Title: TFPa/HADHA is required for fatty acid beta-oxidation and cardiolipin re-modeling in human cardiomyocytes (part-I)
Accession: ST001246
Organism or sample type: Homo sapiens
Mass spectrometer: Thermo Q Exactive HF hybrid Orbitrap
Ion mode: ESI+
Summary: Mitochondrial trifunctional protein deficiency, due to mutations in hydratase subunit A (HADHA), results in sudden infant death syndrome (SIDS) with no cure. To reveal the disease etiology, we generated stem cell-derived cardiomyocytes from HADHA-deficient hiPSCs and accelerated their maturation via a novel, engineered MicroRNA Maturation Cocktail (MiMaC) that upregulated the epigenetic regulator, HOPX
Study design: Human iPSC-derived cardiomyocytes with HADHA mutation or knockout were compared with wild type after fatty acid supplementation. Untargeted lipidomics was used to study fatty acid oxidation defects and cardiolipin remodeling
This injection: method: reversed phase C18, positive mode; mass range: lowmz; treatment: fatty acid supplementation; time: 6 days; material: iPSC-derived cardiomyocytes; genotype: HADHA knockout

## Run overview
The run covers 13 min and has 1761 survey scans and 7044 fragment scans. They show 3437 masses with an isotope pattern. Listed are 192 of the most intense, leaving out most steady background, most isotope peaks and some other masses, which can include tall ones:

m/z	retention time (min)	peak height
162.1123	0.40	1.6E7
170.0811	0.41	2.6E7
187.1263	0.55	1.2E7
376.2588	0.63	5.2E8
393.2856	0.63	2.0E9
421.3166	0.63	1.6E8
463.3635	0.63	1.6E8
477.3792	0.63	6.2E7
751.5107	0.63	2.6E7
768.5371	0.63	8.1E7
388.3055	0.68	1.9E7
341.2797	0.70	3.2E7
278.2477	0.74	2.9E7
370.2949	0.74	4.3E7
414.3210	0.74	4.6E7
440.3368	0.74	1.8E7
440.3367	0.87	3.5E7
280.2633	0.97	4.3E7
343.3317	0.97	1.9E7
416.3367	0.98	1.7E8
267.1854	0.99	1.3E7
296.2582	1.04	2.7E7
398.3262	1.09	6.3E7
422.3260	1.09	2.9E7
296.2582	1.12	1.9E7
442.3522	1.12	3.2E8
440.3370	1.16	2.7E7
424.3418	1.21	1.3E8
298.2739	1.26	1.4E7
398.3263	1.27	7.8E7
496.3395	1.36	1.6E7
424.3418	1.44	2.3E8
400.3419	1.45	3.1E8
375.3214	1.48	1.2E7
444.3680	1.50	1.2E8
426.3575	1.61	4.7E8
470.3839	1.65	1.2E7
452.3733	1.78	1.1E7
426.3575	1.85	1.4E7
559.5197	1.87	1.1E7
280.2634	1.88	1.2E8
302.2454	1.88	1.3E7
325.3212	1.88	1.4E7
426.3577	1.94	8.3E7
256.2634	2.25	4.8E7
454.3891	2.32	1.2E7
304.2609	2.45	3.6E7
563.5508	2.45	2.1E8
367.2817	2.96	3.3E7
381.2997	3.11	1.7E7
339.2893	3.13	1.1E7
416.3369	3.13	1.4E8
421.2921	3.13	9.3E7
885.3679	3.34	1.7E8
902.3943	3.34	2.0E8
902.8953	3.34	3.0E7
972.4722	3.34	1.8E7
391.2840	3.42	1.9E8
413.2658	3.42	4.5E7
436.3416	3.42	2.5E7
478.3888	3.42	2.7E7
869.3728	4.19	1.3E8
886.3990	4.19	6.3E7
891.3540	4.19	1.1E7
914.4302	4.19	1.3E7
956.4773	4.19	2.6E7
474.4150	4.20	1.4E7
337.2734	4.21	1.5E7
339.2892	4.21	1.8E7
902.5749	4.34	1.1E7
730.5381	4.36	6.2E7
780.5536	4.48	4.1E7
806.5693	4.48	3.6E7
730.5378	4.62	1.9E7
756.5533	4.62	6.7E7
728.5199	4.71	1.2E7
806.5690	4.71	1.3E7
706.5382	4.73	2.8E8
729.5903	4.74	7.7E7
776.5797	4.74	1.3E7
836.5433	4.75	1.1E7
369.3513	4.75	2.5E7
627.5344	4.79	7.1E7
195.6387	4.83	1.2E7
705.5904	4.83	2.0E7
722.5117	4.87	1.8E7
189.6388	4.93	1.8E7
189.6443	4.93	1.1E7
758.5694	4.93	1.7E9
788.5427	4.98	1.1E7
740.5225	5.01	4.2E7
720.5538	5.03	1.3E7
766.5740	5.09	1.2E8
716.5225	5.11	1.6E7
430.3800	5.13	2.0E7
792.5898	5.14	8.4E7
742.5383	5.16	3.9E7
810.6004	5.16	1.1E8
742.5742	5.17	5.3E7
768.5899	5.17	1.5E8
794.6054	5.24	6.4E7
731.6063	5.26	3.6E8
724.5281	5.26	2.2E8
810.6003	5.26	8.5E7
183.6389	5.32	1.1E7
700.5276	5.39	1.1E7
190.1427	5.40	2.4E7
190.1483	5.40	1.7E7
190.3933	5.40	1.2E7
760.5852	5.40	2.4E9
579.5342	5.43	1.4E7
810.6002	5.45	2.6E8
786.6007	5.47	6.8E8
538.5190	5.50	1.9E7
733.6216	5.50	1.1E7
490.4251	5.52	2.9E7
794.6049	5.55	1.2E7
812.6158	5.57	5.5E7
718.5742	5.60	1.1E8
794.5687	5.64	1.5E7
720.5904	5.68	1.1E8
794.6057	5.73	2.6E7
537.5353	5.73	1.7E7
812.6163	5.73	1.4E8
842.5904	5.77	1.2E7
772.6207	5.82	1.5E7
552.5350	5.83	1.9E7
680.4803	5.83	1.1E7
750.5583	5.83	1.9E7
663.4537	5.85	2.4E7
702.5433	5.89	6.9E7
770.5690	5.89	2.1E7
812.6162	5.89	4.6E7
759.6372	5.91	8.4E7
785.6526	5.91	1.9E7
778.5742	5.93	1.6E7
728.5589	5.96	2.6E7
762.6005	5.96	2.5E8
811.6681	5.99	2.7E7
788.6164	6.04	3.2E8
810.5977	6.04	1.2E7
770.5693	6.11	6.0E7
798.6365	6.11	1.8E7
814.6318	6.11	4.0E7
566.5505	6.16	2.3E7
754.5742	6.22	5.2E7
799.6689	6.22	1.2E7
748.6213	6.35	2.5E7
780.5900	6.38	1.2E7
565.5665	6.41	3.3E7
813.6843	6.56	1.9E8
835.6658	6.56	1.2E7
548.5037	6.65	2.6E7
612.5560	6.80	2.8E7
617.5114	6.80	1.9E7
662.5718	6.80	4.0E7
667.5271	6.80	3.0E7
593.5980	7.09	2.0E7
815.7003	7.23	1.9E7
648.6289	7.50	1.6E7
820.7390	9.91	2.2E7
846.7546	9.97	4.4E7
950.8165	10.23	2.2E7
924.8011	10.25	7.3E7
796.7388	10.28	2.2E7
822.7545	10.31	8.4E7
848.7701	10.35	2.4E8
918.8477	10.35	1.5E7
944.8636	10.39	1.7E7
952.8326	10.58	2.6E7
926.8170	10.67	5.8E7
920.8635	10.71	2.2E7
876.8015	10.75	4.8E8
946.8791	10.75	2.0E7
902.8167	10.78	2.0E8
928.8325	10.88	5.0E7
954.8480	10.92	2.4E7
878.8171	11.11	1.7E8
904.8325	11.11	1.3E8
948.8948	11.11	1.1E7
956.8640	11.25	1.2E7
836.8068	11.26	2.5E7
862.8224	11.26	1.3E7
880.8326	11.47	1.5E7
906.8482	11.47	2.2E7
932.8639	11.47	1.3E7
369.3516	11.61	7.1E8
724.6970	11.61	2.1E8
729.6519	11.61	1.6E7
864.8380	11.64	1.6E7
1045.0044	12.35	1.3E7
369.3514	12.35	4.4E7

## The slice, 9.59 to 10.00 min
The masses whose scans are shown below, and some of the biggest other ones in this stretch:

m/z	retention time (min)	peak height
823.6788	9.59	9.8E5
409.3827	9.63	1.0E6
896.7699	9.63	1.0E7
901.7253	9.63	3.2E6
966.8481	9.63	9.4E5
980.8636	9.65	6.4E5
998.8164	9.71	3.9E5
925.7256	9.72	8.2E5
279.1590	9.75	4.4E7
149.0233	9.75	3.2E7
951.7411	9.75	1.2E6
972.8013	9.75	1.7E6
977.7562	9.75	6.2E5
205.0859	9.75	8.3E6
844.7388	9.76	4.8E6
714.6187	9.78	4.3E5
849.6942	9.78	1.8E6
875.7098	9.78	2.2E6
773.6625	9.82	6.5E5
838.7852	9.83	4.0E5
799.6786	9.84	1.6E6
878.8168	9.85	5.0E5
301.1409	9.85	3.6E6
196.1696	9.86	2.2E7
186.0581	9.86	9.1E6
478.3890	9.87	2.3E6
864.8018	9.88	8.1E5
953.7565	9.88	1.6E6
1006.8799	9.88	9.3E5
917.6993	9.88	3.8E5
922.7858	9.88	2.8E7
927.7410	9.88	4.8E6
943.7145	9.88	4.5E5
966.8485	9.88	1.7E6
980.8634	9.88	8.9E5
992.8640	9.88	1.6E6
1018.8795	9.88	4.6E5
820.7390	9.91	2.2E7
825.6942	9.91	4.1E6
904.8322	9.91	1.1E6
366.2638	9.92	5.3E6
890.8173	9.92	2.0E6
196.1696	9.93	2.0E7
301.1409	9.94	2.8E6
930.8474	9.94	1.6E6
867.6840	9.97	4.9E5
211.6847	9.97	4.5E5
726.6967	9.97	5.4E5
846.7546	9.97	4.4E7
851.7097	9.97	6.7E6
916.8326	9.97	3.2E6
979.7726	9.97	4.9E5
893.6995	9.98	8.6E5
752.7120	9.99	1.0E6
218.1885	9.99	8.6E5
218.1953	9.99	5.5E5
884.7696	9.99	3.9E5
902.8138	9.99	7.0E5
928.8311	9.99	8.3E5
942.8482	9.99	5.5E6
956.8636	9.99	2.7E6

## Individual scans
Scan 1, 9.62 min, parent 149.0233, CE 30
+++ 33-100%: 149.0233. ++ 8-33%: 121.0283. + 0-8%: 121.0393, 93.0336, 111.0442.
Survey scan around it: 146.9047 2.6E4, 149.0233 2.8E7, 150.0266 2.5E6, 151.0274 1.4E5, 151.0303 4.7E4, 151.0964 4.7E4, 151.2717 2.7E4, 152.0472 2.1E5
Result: Ion formula C8H5O3+; adduct and structure open.
Peak assignments: 149.0233 C8H5O3+ (precursor); 121.0283 C7H5O2+; 93.0336 C6H5O+

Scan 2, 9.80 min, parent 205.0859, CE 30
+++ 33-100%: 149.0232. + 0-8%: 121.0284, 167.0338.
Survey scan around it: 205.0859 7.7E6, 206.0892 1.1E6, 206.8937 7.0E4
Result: Ion formula C12H13O3+; adduct and structure open.
Peak assignments: 149.0232 C8H5O3+

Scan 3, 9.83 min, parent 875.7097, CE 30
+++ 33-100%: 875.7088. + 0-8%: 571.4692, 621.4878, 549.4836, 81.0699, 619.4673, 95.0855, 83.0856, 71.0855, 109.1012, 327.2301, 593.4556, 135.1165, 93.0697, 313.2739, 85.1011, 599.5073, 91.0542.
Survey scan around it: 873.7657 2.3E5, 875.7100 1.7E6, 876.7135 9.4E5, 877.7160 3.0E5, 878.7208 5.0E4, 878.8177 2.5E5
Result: Ion formula probably C55H96NaO6+.
Peak assignments: 875.7088 C55H96NaO6+ (precursor); 621.4878 C41H65O4+; 571.4692 C35H64NaO4+; 549.4836 C33H66NaO4+; 327.2301 C20H32NaO2+; 313.2739 C19H37O3+; 135.1165 C10H15+; 109.1012 C8H13+; 95.0855 C7H11+; 93.0697 C7H9+; 91.0542 C7H7+; 85.1011 C6H13+; 83.0856 C6H11+; 81.0699 C6H9+; 71.0855 C5H11+

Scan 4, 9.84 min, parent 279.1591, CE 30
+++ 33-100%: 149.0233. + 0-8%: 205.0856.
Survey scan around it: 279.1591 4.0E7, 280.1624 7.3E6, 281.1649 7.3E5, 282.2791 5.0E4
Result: [M+H]+ of C16H22O4; a weak lead is Dibutyl phthalate, CCCCOC(=O)c1ccccc1C(=O)OCCCC or something close to it. Class: Benzene and substituted derivatives.
Peak assignments: 149.0233 C8H5O3+
Candidates for C16H22O4 [M+H]+, with the chance of each: Dibutyl phthalate, CCCCOC(=O)c1ccccc1C(=O)OCCCC (44%); Diisobutyl phthalate, CC(C)COC(=O)c1ccccc1C(=O)OCC(C)C (6%); Octyl hydrogen phthalate, CCCCCCCCOC(=O)c1ccccc1C(=O)O (5%); none of these (45%)

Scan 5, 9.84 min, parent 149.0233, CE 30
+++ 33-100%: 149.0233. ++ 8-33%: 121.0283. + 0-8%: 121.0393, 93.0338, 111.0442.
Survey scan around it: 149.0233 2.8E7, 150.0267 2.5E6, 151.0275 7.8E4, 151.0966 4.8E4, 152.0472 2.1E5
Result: Ion formula C8H5O3+; adduct and structure open.
Peak assignments: 149.0233 C8H5O3+ (precursor); 121.0283 C7H5O2+; 93.0338 C6H5O+

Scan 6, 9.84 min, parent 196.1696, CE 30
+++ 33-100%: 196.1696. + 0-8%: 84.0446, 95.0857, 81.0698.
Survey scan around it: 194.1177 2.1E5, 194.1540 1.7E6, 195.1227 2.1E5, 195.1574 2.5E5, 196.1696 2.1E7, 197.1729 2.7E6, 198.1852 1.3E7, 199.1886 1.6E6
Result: Ion formula C12H22NO+; adduct and structure open.
Peak assignments: 196.1696 C12H22NO+ (precursor); 95.0857 C7H11+; 84.0446 C4H6NO+; 81.0698 C6H9+

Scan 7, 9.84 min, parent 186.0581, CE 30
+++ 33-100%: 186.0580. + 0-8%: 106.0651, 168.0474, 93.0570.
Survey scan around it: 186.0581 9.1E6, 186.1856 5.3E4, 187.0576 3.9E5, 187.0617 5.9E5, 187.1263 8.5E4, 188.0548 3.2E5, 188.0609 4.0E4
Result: Ion formula probably C8H12NO2S+. This spectrum alone may not be enough to confirm it.
Peak assignments: 186.0580 C8H12NO2S+ (precursor); 168.0474 C8H10NOS+; 106.0651 C7H8N+; 93.0570 C6H7N+•

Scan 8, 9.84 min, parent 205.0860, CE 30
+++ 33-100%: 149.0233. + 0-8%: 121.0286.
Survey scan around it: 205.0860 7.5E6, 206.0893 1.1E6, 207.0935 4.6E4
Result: Ion formula C12H13O3+; adduct and structure open.
Peak assignments: 149.0233 C8H5O3+
Candidates, with the chance of each: Monobutyl phthalate, CCCCOC(=O)c1ccccc1C(=O)O as [M+H-H2O]+ (11%); 4-acetyl-2-prop-2-enoxybenzaldehyde, C=CCOc1cc(C(C)=O)ccc1C=O as [M+H]+ (4%); none of these (85%)

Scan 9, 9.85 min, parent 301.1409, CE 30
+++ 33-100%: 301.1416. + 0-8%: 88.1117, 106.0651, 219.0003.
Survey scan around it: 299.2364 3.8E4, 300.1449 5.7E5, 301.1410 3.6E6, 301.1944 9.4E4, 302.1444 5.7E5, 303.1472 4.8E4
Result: Ion formula C16H22NaO4+; adduct and structure open. Another ion of the same compound would help confirm this.

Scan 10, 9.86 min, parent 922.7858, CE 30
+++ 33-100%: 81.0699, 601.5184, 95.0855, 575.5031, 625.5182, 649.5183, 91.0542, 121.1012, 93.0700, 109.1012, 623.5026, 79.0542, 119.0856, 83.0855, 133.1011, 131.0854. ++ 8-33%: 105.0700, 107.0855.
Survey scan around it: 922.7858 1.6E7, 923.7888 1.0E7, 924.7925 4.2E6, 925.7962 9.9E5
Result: Level 3: TG 56:7 | C59H100O6 | [M+NH4]+.
Peak assignments: 649.5183 C43H69O4+; 625.5182 C41H69O4+; 623.5026 C41H67O4+; 601.5184 C39H69O4+; 575.5031 C37H67O4+; 133.1011 C10H13+; 131.0854 C10H11+; 121.1012 C9H13+; 119.0856 C9H11+; 109.1012 C8H13+; 107.0855 C8H11+; 105.0700 C8H9+; 95.0855 C7H11+; 93.0700 C7H9+; 91.0542 C7H7+; 83.0855 C6H11+; 81.0699 C6H9+; 79.0542 C6H7+

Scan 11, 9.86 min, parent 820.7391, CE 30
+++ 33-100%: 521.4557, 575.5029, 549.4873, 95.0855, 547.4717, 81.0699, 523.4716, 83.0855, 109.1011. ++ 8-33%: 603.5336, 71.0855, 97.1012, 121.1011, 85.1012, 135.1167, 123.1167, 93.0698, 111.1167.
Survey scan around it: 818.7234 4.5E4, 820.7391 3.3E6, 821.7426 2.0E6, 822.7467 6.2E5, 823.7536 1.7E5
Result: Lipid: TG 48:2 (C51H94O6, [M+NH4]+).
Peak assignments: 603.5336 C39H71O4+; 575.5029 C37H67O4+; 549.4873 C35H65O4+; 547.4717 C35H63O4+; 523.4716 C33H63O4+; 521.4557 C33H61O4+; 135.1167 C10H15+; 123.1167 C9H15+; 121.1011 C9H13+; 111.1167 C8H15+; 109.1011 C8H13+; 97.1012 C7H13+; 95.0855 C7H11+; 93.0698 C7H9+; 85.1012 C6H13+; 83.0855 C6H11+; 81.0699 C6H9+; 71.0855 C5H11+

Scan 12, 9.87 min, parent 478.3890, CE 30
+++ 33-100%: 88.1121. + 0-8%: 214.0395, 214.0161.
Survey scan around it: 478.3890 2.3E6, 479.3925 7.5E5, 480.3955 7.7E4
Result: Ion formula C29H52NO4+; adduct and structure open. Class: Steroids and steroid derivatives.
Peak assignments: 88.1121 C5H14N+

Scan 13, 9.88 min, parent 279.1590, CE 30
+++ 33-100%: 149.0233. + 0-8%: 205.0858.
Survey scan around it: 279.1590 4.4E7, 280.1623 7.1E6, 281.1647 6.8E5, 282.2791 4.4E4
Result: [M+H]+ of C16H22O4; a weak lead is Dibutyl phthalate, CCCCOC(=O)c1ccccc1C(=O)OCCCC or something close to it. Class: Benzene and substituted derivatives.
Peak assignments: 149.0233 C8H5O3+
Candidates for C16H22O4 [M+H]+, with the chance of each: Dibutyl phthalate, CCCCOC(=O)c1ccccc1C(=O)OCCCC (44%); Diisobutyl phthalate, CC(C)COC(=O)c1ccccc1C(=O)OCC(C)C (5%); Octyl hydrogen phthalate, CCCCCCCCOC(=O)c1ccccc1C(=O)O (5%); none of these (46%)

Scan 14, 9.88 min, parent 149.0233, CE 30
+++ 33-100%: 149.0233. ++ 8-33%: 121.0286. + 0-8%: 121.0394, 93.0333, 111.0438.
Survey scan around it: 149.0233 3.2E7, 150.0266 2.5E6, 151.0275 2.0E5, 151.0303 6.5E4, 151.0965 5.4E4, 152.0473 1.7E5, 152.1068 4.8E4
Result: Ion formula C8H5O3+; adduct and structure open.
Peak assignments: 149.0233 C8H5O3+ (precursor); 121.0286 C7H5O2+; 93.0333 C6H5O+

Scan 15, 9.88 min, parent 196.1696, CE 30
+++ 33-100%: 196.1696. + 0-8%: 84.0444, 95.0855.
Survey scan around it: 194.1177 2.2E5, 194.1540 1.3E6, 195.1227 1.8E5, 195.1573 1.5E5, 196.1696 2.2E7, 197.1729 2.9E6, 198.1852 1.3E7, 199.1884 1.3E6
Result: Ion formula C12H22NO+; adduct and structure open.
Peak assignments: 196.1696 C12H22NO+ (precursor); 95.0855 C7H11+; 84.0444 C4H6NO+

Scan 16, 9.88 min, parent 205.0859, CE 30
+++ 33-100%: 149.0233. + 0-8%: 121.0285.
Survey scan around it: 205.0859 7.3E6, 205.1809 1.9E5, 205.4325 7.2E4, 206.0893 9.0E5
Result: Ion formula C12H13O3+; adduct and structure open.
Peak assignments: 149.0233 C8H5O3+

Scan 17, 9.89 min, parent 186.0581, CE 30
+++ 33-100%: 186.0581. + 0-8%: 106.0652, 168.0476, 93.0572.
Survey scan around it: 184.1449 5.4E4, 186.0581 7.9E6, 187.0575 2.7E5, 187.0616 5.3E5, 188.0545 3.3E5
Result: Ion formula probably C8H12NO2S+. This spectrum alone may not be enough to confirm it.
Peak assignments: 186.0581 C8H12NO2S+ (precursor); 168.0476 C8H10NOS+; 106.0652 C7H8N+; 93.0572 C6H7N+•

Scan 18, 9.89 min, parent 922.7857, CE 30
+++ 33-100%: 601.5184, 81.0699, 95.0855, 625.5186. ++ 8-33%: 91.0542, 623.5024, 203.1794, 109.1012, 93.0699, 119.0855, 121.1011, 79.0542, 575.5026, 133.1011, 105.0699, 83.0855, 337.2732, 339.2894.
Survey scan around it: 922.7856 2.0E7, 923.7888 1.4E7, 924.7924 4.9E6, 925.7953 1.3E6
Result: Level 3: TG 56:7 | C59H100O6 | [M+NH4]+.
Peak assignments: 625.5186 C41H69O4+; 623.5024 C41H67O4+; 601.5184 C39H69O4+; 575.5026 C37H67O4+; 339.2894 C21H39O3+; 337.2732 C21H37O3+; 203.1794 C15H23+; 133.1011 C10H13+; 121.1011 C9H13+; 119.0855 C9H11+; 109.1012 C8H13+; 105.0699 C8H9+; 95.0855 C7H11+; 93.0699 C7H9+; 91.0542 C7H7+; 83.0855 C6H11+; 81.0699 C6H9+; 79.0542 C6H7+

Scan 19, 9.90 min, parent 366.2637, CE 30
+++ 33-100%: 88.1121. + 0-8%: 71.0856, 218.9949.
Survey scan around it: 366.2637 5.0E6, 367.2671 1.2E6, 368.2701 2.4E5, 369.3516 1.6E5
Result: Ion formula probably C21H36NO4+.
Peak assignments: 88.1121 C5H14N+

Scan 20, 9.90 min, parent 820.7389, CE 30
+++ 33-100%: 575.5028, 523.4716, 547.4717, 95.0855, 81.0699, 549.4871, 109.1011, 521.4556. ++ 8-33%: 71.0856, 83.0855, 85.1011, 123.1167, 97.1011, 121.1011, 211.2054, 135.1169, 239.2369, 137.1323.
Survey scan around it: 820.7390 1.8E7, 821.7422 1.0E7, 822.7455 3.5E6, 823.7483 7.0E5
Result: Level 3: TG 48:2 | C51H94O6 | [M+NH4]+.
Peak assignments: 575.5028 C37H67O4+; 549.4871 C35H65O4+; 547.4717 C35H63O4+; 523.4716 C33H63O4+; 521.4556 C33H61O4+; 239.2369 C16H31O+; 211.2054 C14H27O+; 137.1323 C10H17+; 135.1169 C10H15+; 123.1167 C9H15+; 121.1011 C9H13+; 109.1011 C8H13+; 97.1011 C7H13+; 95.0855 C7H11+; 85.1011 C6H13+; 83.0855 C6H11+; 81.0699 C6H9+; 71.0856 C5H11+

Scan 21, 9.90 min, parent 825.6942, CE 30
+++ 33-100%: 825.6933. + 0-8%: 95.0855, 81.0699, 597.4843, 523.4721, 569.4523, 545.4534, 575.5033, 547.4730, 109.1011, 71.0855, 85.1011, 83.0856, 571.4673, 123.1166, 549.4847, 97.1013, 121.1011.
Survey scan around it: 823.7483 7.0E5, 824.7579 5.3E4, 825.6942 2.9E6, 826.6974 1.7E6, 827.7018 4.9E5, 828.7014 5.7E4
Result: Elutes with scan 11, and together they fit one molecule, C51H94O6, as [M+NH4]+ there and [M+Na]+ here. The ion is then C51H94NaO6+.
Peak assignments: 825.6933 C51H94NaO6+ (precursor); 597.4843 C37H66NaO4+; 575.5033 C37H67O4+; 569.4523 C35H62NaO4+; 549.4847 C33H66NaO4+; 547.4730 C35H63O4+; 545.4534 C33H62NaO4+; 523.4721 C33H63O4+; 123.1166 C9H15+; 121.1011 C9H13+; 109.1011 C8H13+; 97.1013 C7H13+; 95.0855 C7H11+; 85.1011 C6H13+; 83.0856 C6H11+; 81.0699 C6H9+; 71.0855 C5H11+

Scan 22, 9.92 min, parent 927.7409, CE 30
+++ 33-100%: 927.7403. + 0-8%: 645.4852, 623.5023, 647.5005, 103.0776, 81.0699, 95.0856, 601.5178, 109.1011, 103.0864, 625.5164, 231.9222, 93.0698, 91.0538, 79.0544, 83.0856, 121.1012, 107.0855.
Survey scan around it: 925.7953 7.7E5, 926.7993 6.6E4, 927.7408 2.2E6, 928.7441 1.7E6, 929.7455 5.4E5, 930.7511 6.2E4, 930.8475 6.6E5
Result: Elutes with scan 10, and together they fit one molecule, C59H100O6, as [M+NH4]+ there and [M+Na]+ here. So this ion is probably C59H100NaO6+.
Peak assignments: 927.7403 C59H100NaO6+ (precursor); 647.5005 C41H68NaO4+; 645.4852 C41H66NaO4+; 625.5164 C39H70NaO4+; 121.1012 C9H13+; 109.1011 C8H13+; 107.0855 C8H11+; 95.0856 C7H11+; 93.0698 C7H9+; 91.0538 C7H7+; 83.0856 C6H11+; 81.0699 C6H9+; 79.0544 C6H7+

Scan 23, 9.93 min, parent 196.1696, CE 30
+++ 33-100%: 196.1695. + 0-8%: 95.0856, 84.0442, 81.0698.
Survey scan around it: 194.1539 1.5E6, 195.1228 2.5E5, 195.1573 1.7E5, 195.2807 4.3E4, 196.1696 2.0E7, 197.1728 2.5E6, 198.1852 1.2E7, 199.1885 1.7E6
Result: Ion formula C12H22NO+; adduct and structure open.
Peak assignments: 196.1695 C12H22NO+ (precursor); 95.0856 C7H11+; 84.0442 C4H6NO+; 81.0698 C6H9+

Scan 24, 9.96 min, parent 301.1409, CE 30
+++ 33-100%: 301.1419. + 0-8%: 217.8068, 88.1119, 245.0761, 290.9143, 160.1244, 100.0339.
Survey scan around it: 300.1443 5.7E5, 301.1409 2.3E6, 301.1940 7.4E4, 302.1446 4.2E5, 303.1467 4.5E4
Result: Ion formula C16H22NaO4+; adduct and structure open. Another ion of the same compound would help confirm this.

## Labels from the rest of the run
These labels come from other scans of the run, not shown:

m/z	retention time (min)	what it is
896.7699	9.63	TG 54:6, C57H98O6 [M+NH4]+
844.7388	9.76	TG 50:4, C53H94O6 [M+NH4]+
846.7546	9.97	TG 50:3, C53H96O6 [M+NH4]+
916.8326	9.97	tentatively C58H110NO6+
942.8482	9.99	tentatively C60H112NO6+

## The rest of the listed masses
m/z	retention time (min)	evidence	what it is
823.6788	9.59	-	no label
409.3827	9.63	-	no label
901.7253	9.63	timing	probably [M+Na]+ of the molecule that gives 896.7699 (TG 54:6)
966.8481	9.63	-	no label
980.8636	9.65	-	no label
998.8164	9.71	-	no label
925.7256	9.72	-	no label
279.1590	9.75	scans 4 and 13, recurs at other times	tentatively Dibutyl phthalate or an isomer, C16H22O4 [M+H]+, usually a lab contaminant (perhaps background, or a peak's tail)
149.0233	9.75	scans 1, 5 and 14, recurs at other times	C8H5O3+ (perhaps background, or a peak's tail)
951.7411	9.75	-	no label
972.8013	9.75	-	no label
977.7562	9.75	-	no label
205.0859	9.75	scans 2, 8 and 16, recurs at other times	C12H13O3+ (perhaps background, or a peak's tail)
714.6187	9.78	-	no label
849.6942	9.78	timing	probably [M+Na]+ of the molecule that gives 844.7388 (TG 50:4)
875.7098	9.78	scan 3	tentatively C55H96NaO6+
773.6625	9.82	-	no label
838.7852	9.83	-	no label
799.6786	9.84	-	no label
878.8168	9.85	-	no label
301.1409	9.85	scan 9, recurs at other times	probably C16H22NaO4+ (perhaps background, or a peak's tail)
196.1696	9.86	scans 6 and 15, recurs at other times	C12H22NO+ (perhaps background, or a peak's tail)
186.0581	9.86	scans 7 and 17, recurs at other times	tentatively C8H12NO2S+ (perhaps background, or a peak's tail)
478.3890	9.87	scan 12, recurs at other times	C29H52NO4+ (perhaps background, or a peak's tail)
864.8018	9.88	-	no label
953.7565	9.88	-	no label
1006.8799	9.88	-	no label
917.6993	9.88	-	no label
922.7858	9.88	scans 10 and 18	TG 56:7, C59H100O6 [M+NH4]+
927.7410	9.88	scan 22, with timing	probably [M+Na]+ of the molecule that gives 922.7858 (TG 56:7)
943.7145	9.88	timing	probably [M+K]+ of the molecule that gives 922.7858 (TG 56:7)
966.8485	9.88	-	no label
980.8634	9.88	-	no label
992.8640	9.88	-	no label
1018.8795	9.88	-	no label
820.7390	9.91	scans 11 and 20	TG 48:2, C51H94O6 [M+NH4]+
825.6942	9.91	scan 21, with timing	probably [M+Na]+ of the molecule that gives 820.7390 (TG 48:2)
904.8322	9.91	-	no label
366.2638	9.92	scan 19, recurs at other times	tentatively C21H36NO4+ (perhaps background, or a peak's tail)
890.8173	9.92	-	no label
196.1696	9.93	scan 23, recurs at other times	C12H22NO+ (perhaps background, or a peak's tail)
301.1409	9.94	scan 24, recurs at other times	probably C16H22NaO4+ (perhaps background, or a peak's tail)
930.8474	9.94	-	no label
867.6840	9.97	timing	probably [M+K]+ of the molecule that gives 846.7546 (TG 50:3)
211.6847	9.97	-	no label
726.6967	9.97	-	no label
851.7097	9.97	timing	probably [M+Na]+ of the molecule that gives 846.7546 (TG 50:3)
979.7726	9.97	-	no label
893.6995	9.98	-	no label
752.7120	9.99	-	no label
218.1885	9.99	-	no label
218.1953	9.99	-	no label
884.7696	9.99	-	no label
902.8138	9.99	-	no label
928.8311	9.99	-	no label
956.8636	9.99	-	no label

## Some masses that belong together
- At 9.63 min, 2 masses probably come from one molecule, TG 54:6 (C57H98O6): 896.7699 [M+NH4]+ and 901.7253 [M+Na]+.
- At 9.76 min, 2 masses probably come from one molecule, TG 50:4 (C53H94O6): 844.7388 [M+NH4]+ and 849.6942 [M+Na]+.
- At 9.88 min, 3 masses probably come from one molecule, TG 56:7 (C59H100O6): 922.7858 [M+NH4]+, 927.7410 [M+Na]+ and 943.7145 [M+K]+.
- At 9.91 min, 2 masses probably come from one molecule, TG 48:2 (C51H94O6): 820.7390 [M+NH4]+ and 825.6942 [M+Na]+.
- At 9.97 min, 3 masses probably come from one molecule, TG 50:3 (C53H96O6): 846.7546 [M+NH4]+, 851.7097 [M+Na]+ and 867.6840 [M+K]+.